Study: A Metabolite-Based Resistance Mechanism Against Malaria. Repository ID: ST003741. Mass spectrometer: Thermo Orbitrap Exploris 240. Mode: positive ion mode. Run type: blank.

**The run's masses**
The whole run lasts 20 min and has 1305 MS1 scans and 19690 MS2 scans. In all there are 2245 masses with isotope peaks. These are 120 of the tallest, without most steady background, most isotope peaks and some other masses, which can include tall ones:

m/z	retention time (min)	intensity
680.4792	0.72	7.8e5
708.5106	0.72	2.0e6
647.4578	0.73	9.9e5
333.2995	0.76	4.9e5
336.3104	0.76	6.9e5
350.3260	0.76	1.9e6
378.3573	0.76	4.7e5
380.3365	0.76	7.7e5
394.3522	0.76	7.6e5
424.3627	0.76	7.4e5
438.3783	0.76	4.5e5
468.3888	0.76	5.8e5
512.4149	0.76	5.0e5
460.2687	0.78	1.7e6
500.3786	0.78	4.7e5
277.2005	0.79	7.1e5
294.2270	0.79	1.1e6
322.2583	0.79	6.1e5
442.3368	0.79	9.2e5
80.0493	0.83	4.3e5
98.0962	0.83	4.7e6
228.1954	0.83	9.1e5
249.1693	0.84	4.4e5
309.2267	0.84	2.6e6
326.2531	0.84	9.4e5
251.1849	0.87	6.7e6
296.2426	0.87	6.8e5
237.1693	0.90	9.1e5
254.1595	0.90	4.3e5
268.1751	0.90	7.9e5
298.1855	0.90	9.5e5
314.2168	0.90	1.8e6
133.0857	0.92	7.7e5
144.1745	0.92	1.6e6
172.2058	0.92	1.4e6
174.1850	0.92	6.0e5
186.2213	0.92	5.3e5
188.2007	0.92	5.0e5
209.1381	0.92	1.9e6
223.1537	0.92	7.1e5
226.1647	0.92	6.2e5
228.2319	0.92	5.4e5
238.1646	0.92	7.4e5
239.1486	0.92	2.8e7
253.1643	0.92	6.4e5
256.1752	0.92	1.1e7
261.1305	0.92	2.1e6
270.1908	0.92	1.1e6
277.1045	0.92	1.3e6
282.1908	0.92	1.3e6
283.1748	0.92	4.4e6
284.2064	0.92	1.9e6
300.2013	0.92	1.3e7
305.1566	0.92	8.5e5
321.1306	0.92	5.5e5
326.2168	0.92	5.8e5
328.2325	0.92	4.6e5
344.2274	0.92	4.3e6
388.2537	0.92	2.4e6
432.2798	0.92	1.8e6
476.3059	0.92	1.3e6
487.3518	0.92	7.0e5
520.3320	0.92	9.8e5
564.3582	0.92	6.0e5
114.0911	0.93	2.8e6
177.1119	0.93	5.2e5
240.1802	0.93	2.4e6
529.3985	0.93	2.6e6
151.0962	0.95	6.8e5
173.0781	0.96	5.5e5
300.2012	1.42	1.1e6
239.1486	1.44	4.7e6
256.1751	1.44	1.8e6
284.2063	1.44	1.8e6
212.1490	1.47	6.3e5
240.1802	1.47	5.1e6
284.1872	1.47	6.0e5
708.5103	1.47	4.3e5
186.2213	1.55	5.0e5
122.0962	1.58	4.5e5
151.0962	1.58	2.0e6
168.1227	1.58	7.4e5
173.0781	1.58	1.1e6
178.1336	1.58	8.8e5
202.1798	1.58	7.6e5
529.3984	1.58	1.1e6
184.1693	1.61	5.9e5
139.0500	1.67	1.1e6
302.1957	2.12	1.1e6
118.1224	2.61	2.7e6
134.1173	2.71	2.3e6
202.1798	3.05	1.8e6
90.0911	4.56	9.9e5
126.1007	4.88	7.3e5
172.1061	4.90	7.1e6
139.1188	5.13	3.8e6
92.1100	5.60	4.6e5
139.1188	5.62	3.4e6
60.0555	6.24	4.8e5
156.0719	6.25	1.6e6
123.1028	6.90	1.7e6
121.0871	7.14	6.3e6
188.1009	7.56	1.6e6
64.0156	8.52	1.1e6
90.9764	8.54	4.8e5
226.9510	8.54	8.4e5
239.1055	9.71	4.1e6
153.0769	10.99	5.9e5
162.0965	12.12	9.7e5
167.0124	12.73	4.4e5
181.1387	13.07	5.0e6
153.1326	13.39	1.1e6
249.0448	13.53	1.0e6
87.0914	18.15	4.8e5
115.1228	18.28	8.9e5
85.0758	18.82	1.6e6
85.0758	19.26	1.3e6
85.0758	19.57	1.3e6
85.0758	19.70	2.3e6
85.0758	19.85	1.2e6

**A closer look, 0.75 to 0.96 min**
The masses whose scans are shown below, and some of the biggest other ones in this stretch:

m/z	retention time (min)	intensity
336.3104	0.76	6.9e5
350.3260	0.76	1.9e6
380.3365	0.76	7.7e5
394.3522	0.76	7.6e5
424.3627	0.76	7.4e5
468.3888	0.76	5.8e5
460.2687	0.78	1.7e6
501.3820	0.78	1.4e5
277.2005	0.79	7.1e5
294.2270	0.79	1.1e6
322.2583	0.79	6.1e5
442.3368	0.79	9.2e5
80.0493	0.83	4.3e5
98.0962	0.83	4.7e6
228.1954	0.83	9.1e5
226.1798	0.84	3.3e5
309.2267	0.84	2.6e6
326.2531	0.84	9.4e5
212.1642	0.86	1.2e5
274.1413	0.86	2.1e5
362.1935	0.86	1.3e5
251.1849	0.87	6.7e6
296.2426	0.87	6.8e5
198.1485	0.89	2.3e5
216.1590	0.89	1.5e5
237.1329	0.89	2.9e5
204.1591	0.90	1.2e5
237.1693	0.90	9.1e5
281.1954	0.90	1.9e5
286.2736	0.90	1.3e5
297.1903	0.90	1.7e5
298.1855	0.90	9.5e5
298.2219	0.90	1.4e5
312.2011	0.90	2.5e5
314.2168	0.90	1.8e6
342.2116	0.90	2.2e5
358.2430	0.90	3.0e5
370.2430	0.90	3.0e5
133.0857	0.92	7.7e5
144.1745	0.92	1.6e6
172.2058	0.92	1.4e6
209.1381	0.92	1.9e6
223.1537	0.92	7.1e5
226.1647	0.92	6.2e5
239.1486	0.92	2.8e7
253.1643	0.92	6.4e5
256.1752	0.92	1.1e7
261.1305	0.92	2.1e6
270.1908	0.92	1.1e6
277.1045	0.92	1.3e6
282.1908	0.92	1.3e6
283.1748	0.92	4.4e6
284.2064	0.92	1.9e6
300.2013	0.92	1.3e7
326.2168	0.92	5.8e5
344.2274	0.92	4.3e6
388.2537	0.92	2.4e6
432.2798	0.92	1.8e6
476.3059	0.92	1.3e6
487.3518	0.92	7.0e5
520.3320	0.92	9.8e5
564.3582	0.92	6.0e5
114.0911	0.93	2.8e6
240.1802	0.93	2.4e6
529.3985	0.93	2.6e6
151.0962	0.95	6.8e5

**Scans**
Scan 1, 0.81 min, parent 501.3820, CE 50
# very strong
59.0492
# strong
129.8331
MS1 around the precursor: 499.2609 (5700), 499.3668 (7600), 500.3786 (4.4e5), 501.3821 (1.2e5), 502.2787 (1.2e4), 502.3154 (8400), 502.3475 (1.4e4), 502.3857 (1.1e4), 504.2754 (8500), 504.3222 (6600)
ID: [M+NH4]+ of C24H50O9; best candidate, uncertain: PPG (8), CC(O)COC(C)COC(C)COC(C)COC(C)COC(C)COC(C)COC(C)CO. What was isolated is the M+1 isotope of that ion. Estimated probability 0.51.

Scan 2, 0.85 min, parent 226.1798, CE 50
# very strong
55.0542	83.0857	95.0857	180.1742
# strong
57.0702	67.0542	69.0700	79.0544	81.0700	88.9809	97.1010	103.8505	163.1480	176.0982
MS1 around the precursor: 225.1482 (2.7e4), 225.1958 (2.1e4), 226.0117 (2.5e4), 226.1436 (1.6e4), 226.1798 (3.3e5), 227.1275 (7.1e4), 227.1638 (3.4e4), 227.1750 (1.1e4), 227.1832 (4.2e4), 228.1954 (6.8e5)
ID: The ion is C13H24NO2+. Estimated probability 0.99.
Peak assignments:
  55.0542 C4H7+ (loss of C9H17NO2)
  57.0702 C4H9+ (loss of C9H15NO2)
  67.0542 C5H7+ (loss of C8H17NO2)
  69.0700 C5H9+ (loss of C8H15NO2)
  79.0544 C6H7+ (loss of C7H17NO2)
  81.0700 C6H9+ (loss of C7H15NO2)
  83.0857 C6H11+ (loss of C7H13NO2)
  95.0857 C7H11+ (loss of C6H13NO2)
  97.1010 C7H13+ (loss of C6H11NO2)
  163.1480 C12H19+ (loss of CH5NO2)
  180.1742 C12H22N+ (loss of CH2O2)

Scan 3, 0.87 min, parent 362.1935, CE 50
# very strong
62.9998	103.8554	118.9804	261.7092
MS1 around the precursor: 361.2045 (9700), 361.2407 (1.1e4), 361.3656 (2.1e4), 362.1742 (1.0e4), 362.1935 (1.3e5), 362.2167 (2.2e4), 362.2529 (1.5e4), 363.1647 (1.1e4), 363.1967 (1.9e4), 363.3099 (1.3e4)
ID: Best ion formula, uncertain: C15H33KNO6+. This ion alone may not settle the call. Much of the strong signal is not assigned to this ion.

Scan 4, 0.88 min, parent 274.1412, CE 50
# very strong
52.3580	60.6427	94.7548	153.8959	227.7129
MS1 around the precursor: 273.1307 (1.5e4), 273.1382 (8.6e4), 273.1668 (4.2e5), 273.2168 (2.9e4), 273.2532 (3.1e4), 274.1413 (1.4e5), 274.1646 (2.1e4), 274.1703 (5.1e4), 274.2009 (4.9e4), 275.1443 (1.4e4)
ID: Best ion formula, uncertain: C19H17N2+. What was isolated is the M+1 isotope of that ion. The spectrum may be mixed.

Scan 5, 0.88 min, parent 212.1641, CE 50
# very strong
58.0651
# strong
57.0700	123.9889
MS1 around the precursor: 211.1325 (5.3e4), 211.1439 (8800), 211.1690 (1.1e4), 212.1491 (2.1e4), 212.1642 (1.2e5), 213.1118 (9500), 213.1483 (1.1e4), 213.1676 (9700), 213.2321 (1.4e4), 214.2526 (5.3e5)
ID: The ion is C12H22NO2+. Estimated probability 0.99.
Peak assignments:
  57.0700 C4H9+ (loss of C8H13NO2)
  58.0651 C3H8N+ (loss of C9H14O2)

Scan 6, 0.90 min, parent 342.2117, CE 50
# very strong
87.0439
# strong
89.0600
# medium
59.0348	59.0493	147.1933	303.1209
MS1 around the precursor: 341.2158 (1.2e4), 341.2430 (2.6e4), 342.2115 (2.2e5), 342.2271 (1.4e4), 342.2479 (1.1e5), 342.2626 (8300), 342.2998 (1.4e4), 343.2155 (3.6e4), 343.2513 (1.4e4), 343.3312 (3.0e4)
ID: The ion is C14H32NO8+. Estimated probability 0.93.
Chance of each structure for C14H28O8 [M+NH4]+:
  formylmethyl hexaethylene glycol, O=CCOCCOCCOCCOCCOCCOCCO 0.13
  none of these 0.87
Peak assignments:
  59.0493 C3H7O+
  87.0439 C4H7O2+
  89.0600 C4H9O2+

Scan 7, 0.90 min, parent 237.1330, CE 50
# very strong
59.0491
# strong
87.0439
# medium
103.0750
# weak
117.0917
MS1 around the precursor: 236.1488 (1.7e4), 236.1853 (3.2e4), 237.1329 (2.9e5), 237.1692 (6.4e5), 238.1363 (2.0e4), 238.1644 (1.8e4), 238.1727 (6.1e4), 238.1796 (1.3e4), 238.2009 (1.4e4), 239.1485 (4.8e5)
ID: Likely formula C10H20O6 ([M+H]+, ion C10H21O6+). Estimated probability 0.73. The spectrum may be mixed.
Peak assignments:
  59.0491 C3H7O+ (loss of C7H14O5)
  87.0439 C4H7O2+ (loss of C6H14O4)
  103.0750 C5H11O2+ (loss of C5H10O4)

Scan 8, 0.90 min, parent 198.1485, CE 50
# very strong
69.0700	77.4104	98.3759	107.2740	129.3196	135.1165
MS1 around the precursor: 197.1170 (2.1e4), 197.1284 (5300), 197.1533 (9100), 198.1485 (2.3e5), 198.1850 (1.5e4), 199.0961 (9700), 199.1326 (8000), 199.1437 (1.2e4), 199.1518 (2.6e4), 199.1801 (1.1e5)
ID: The ion is C11H20NO2+. A better scan would help confirm this. Much of the strong signal is not assigned to this ion.

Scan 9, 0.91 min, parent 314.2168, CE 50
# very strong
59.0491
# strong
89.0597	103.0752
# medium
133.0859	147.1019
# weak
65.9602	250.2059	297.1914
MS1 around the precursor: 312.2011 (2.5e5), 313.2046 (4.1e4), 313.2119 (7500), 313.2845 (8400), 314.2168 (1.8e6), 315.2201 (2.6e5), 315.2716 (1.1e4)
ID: Likely hexaethylene glycol monomethyl ether, COCCOCCOCCOCCOCCOCCO (C13H28O7, [M+NH4]+). Estimated probability 0.77.
Chance of each structure for C13H28O7 [M+NH4]+:
  hexaethylene glycol monomethyl ether, COCCOCCOCCOCCOCCOCCO 0.77
  none of these 0.23
Peak assignments:
  59.0491 C3H7O+
  89.0597 C4H9O2+
  103.0752 C5H11O2+ from *CCOCCOC
  133.0859 C6H13O3+
  147.1019 C7H15O3+ from *CCOCCOCCOC

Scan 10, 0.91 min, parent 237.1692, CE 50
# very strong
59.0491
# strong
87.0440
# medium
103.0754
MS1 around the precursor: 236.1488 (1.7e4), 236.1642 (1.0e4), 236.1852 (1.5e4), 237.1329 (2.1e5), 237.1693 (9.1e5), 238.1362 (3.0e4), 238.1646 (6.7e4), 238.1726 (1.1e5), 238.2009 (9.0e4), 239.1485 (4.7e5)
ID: Likely formula C11H24O5 ([M+H]+, ion C11H25O5+). Estimated probability 0.96.
Peak assignments:
  59.0491 C3H7O+ (loss of C8H18O4)
  87.0440 C4H7O2+
  103.0754 C5H11O2+ (loss of C6H14O3)

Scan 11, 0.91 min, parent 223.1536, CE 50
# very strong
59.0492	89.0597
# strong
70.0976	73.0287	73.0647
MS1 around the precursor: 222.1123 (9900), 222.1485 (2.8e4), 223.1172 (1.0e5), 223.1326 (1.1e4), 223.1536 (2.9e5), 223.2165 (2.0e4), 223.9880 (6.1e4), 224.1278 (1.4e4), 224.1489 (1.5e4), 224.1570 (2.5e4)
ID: Likely formula C10H22O5 ([M+H]+, ion C10H23O5+). Estimated probability 0.90.
Chance of each structure for C10H22O5 [M+H]+:
  COCCOCCCOCCOCCO (in silico) 0.07
  Tetraglyme, COCCOCCOCCOCCOC 0.04
  none of these 0.89
Peak assignments:
  59.0492 C3H7O+ (loss of C7H16O4)
  73.0287 C3H5O2+
  73.0647 C4H9O+ (loss of C6H14O4)
  89.0597 C4H9O2+ (loss of C6H14O3)

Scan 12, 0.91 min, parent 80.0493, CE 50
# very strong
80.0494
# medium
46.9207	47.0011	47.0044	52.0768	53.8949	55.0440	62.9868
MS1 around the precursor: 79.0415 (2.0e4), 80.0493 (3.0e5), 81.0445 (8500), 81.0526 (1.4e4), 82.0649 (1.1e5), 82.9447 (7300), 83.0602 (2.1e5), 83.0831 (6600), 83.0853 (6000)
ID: Best ion formula, uncertain: C5H6N+. May be an in-source fragment.

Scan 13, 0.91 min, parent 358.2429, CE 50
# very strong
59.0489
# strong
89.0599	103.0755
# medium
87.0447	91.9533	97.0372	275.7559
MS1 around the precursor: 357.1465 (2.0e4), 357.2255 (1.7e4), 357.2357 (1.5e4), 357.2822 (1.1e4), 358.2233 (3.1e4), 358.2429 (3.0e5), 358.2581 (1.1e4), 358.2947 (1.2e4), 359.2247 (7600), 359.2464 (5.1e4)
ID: [M+NH4]+ of C15H32O8; best candidate, uncertain: COCCOCCOCCOCCOCCOCCOCCO. Estimated probability 0.52.
Chance of each structure for C15H32O8 [M+NH4]+:
  COCCOCCOCCOCCOCCOCCOCCO 0.52
  COCCOCCOCCOCOCCOCCOCCOC 0.09
  none of these 0.39
Peak assignments:
  59.0489 C3H7O+
  87.0447 C4H7O2+
  89.0599 C4H9O2+
  103.0755 C5H11O2+

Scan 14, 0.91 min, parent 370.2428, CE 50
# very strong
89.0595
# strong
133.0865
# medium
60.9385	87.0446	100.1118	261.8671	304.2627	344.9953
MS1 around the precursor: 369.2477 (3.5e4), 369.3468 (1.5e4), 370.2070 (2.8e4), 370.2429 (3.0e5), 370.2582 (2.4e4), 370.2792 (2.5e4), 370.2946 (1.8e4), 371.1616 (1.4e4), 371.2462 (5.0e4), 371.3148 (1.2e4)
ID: Likely formula C16H32O8 ([M+NH4]+, ion C16H36NO8+). Estimated probability 0.83.
Chance of each structure:
  1,4,7,10,13,16,19,22-octaoxacyclotetracosane, C1COCCOCCOCCOCCOCCOCCOCCO1 as [M+NH4]+ 0.35
  NCCOCCOCCOCCOCCOCCOCCOCCO as [M+H]+ 0.04
  none of these 0.61
Peak assignments:
  87.0446 C4H7O2+
  89.0595 C4H9O2+
  133.0865 C6H13O3+

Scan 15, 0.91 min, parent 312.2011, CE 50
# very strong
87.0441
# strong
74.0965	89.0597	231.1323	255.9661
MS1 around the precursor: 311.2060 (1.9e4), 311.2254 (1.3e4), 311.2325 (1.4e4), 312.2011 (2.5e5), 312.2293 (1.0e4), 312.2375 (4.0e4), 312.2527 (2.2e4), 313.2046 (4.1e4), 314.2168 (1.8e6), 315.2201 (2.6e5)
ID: Best ion formula, uncertain: C13H30NO7+. A better scan would help confirm this. Estimated probability 0.78.
Peak assignments:
  74.0965 C4H12N+
  87.0441 C4H7O2+
  89.0597 C4H9O2+

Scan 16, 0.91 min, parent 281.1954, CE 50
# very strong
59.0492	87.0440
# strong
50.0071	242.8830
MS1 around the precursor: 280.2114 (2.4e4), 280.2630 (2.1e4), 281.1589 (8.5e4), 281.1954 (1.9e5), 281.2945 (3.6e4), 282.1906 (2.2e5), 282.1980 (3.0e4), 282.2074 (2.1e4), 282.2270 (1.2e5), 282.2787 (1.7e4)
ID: The ion is C13H29O6+. Estimated probability 0.90.
Peak assignments:
  59.0492 C3H7O+
  87.0440 C4H7O2+

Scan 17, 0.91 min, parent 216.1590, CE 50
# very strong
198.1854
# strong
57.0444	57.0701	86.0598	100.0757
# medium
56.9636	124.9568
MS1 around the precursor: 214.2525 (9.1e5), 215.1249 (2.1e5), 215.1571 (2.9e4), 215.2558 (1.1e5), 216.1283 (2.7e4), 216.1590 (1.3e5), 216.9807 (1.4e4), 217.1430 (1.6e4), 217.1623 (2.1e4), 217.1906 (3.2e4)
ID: Best ion formula, uncertain: C11H22NO3+.

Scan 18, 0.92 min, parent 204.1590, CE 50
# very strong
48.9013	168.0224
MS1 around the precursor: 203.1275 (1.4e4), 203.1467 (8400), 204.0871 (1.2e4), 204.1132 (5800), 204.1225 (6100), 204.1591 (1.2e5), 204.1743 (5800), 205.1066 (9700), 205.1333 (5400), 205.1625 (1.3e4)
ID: Best ion formula, uncertain: C10H22NO3+. This ion alone may not settle the call.

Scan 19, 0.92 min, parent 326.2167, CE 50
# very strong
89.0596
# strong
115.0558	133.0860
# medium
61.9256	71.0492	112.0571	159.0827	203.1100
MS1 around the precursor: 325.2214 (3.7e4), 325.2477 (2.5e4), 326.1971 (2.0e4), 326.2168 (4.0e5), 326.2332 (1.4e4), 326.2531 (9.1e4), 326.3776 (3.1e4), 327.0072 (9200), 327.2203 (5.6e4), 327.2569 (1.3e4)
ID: Best ion formula, uncertain: C14H32NO7+. This ion alone may not settle the call. Estimated probability 0.88.
Peak assignments:
  71.0492 C4H7O+
  89.0596 C4H9O2+
  133.0860 C6H13O3+ (loss of C8H19NO4)

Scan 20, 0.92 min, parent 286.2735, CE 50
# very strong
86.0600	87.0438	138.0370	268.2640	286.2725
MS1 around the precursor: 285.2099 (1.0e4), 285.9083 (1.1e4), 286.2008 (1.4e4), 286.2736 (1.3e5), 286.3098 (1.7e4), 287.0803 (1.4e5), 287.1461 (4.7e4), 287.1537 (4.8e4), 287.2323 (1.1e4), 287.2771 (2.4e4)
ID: Tentatively CCCCCCCCCCCCCNCCCC(=O)O or a related isomer (C17H35NO2, [M+H]+). Estimated probability 0.62.
Chance of each structure for C17H35NO2 [M+H]+:
  CCCCCCCCCCCCCNCCCC(=O)O 0.18
  4-(11-methyldodecylamino)butanoic acid, CC(C)CCCCCCCCCCNCCCC(=O)O 0.05
  none of these 0.77
Peak assignments:
  86.0600 C4H8NO+
  87.0438 C4H7O2+ (loss of C13H29N)
  268.2640 C17H34NO+ (loss of H2O)
  286.2725 C17H36NO2+ precursor

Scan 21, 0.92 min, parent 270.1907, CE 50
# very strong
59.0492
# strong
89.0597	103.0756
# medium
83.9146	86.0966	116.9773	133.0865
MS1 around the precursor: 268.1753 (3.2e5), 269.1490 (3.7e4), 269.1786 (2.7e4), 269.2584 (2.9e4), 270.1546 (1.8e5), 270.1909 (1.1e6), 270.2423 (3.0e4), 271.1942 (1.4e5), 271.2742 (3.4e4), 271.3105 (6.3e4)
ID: Likely 2,5,8,11,14-Pentaoxahexadecan-16-ol, COCCOCCOCCOCCOCCO (C11H24O6, [M+NH4]+). Estimated probability 0.90.
Chance of each structure for C11H24O6 [M+NH4]+:
  2,5,8,11,14-Pentaoxahexadecan-16-ol, COCCOCCOCCOCCOCCO 0.90
  none of these 0.10
Peak assignments:
  59.0492 C3H7O+
  89.0597 C4H9O2+
  103.0756 C5H11O2+ from *CCOCCOC
  133.0865 C6H13O3+

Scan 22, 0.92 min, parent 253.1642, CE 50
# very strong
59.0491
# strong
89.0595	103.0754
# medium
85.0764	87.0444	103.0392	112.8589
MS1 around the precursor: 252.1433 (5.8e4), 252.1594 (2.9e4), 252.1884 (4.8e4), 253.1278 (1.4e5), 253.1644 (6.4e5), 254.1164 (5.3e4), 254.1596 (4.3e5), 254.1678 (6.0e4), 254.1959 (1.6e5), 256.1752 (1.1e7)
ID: Elutes with scan 21, and the two masses fit one molecule, C11H24O6, as [M+NH4]+ there and [M+H]+ here. Likely 2,5,8,11,14-Pentaoxahexadecan-16-ol, COCCOCCOCCOCCOCCO (C11H24O6, [M+H]+). Estimated probability 0.90.
Chance of each structure for C11H24O6 [M+H]+:
  2,5,8,11,14-Pentaoxahexadecan-16-ol, COCCOCCOCCOCCOCCO 0.90
  none of these 0.10
Peak assignments:
  59.0491 C3H7O+ (loss of C8H18O5)
  87.0444 C4H7O2+
  89.0595 C4H9O2+ (loss of C7H16O4)
  103.0392 C4H7O3+
  103.0754 C5H11O2+ from *CCOCCOC

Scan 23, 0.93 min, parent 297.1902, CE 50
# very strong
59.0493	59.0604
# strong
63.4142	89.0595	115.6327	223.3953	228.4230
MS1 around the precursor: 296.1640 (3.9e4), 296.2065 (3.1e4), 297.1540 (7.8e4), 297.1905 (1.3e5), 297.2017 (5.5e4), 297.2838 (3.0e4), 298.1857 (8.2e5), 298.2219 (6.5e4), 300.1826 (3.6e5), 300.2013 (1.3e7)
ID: Elutes with scan 9, and the two masses fit one molecule, C13H28O7, as [M+NH4]+ there and [M+H]+ here. That would make the ion C13H29O7+.

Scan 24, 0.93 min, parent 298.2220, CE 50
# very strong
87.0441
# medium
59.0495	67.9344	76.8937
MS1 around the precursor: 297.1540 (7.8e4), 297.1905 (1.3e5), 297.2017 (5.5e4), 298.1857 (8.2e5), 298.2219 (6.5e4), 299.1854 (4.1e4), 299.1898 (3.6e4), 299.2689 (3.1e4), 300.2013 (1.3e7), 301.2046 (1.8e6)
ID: The ion is C13H32NO6+. This ion alone may not settle the call. Estimated probability 0.94.
Peak assignments:
  59.0495 C3H7O+
  87.0441 C4H7O2+

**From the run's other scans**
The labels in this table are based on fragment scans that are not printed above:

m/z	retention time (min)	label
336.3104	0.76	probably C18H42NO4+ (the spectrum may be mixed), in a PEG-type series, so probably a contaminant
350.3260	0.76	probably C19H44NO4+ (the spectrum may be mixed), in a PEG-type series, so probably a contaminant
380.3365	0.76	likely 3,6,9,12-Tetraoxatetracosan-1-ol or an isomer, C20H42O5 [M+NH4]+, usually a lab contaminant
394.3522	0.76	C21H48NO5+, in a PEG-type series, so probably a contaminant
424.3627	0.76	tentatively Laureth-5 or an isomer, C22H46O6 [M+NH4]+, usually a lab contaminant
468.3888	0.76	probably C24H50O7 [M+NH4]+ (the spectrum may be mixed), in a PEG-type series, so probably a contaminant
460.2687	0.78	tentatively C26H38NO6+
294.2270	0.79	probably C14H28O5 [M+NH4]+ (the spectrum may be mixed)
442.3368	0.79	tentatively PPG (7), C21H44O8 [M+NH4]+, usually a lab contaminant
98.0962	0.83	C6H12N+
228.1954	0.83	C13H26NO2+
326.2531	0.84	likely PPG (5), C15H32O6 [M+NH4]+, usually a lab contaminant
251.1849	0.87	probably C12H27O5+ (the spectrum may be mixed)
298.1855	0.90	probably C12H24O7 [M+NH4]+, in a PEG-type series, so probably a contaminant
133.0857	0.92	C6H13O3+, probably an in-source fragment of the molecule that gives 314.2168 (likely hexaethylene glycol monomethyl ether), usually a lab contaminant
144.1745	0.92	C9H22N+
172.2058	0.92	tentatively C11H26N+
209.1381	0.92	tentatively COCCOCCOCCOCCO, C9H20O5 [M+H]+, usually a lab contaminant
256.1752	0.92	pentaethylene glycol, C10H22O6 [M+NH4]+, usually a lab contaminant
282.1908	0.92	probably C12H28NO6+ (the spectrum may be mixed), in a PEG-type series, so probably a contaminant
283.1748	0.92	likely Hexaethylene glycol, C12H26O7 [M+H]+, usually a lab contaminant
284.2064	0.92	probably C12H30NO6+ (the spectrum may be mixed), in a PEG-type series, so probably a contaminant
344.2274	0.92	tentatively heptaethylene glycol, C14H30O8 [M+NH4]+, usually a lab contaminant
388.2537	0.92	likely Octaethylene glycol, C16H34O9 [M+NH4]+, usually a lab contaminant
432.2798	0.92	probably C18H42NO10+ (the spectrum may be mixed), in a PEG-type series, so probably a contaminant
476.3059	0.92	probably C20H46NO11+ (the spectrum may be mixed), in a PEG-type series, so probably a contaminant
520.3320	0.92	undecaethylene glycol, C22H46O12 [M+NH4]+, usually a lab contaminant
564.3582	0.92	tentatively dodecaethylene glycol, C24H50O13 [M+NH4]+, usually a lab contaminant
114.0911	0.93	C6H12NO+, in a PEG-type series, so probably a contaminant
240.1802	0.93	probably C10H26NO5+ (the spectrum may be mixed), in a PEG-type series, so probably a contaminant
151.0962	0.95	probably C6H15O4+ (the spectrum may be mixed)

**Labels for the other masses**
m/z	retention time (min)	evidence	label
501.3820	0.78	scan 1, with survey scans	probably an isotope peak of 500.3786
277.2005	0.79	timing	probably [M+H]+ of the molecule that gives 294.2270 (C14H28O5)
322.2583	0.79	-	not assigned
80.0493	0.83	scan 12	tentatively C5H6N+
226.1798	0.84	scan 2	C13H24NO2+
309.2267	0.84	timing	probably [M+H]+ of the molecule that gives 326.2531 (likely PPG (5)), usually a lab contaminant
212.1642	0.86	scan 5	C12H22NO2+
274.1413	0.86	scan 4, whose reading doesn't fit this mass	not assigned
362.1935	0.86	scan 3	tentatively C15H33KNO6+ (the spectrum may be mixed)
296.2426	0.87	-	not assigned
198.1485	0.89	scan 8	probably C11H20NO2+ (the spectrum may be mixed)
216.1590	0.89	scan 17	tentatively C11H22NO3+
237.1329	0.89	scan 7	probably C10H20O6 [M+H]+ (the spectrum may be mixed)
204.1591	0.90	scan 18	tentatively C10H22NO3+
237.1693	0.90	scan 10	probably C11H24O5 [M+H]+, in a PEG-type series, so probably a contaminant
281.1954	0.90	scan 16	C13H29O6+, in a PEG-type series, so probably a contaminant
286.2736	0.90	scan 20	tentatively CCCCCCCCCCCCCNCCCC(=O)O or an isomer, C17H35NO2 [M+H]+
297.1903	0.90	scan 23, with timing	probably [M+H]+ of the molecule that gives 314.2168 (likely hexaethylene glycol monomethyl ether), usually a lab contaminant
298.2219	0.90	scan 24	probably C13H32NO6+
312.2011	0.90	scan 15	tentatively C13H30NO7+
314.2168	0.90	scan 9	likely hexaethylene glycol monomethyl ether, C13H28O7 [M+NH4]+, usually a lab contaminant
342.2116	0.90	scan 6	C14H32NO8+, in a PEG-type series, so probably a contaminant
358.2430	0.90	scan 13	tentatively COCCOCCOCCOCCOCCOCCOCCO, C15H32O8 [M+NH4]+, usually a lab contaminant
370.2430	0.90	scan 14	probably C16H32O8 [M+NH4]+, in a PEG-type series, so probably a contaminant
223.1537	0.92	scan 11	probably C10H22O5 [M+H]+, in a PEG-type series, so probably a contaminant
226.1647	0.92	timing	probably [M+NH4]+ of the molecule that gives 209.1381 (tentatively COCCOCCOCCOCCO), usually a lab contaminant
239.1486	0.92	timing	probably [M+H]+ of the molecule that gives 256.1752 (pentaethylene glycol), usually a lab contaminant
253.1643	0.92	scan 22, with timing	probably [M+H]+ of the molecule that gives 270.1908 (likely 2,5,8,11,14-Pentaoxahexadecan-16-ol), usually a lab contaminant
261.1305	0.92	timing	probably [M+Na]+ of the molecule that gives 256.1752 (pentaethylene glycol), usually a lab contaminant
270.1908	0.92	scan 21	likely 2,5,8,11,14-Pentaoxahexadecan-16-ol, C11H24O6 [M+NH4]+, usually a lab contaminant
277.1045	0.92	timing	probably [M+K]+ of the molecule that gives 256.1752 (pentaethylene glycol), usually a lab contaminant
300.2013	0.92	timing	probably [M+NH4]+ of the molecule that gives 283.1748 (likely Hexaethylene glycol), usually a lab contaminant
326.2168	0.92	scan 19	tentatively C14H32NO7+, in a PEG-type series, so probably a contaminant
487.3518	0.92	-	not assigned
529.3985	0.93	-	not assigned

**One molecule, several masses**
- At 0.79 min, 2 masses probably come from one molecule, C14H28O5: 294.2270 [M+NH4]+ and 277.2005 [M+H]+.
- At 0.84 min, 2 masses probably come from one molecule, likely PPG (5) (C15H32O6), usually a lab contaminant: 326.2531 [M+NH4]+ and 309.2267 [M+H]+.
- At 0.90 min, 3 masses probably come from one molecule, likely hexaethylene glycol monomethyl ether (C13H28O7), usually a lab contaminant: 314.2168 [M+NH4]+, 297.1903 [M+H]+ and 133.0857 fragment.
- At 0.92 min, 2 masses probably come from one molecule, likely 2,5,8,11,14-Pentaoxahexadecan-16-ol (C11H24O6), usually a lab contaminant: 270.1908 [M+NH4]+ and 253.1643 [M+H]+.
- At 0.92 min, 4 masses probably come from one molecule, pentaethylene glycol (C10H22O6), usually a lab contaminant: 256.1752 [M+NH4]+, 239.1486 [M+H]+, 261.1305 [M+Na]+ and 277.1045 [M+K]+.
- At 0.92 min, 2 masses probably come from one molecule, likely Hexaethylene glycol (C12H26O7), usually a lab contaminant: 283.1748 [M+H]+ and 300.2013 [M+NH4]+.
- At 0.92 min, 2 masses probably come from one molecule, tentatively COCCOCCOCCOCCO (C9H20O5), usually a lab contaminant: 209.1381 [M+H]+ and 226.1647 [M+NH4]+.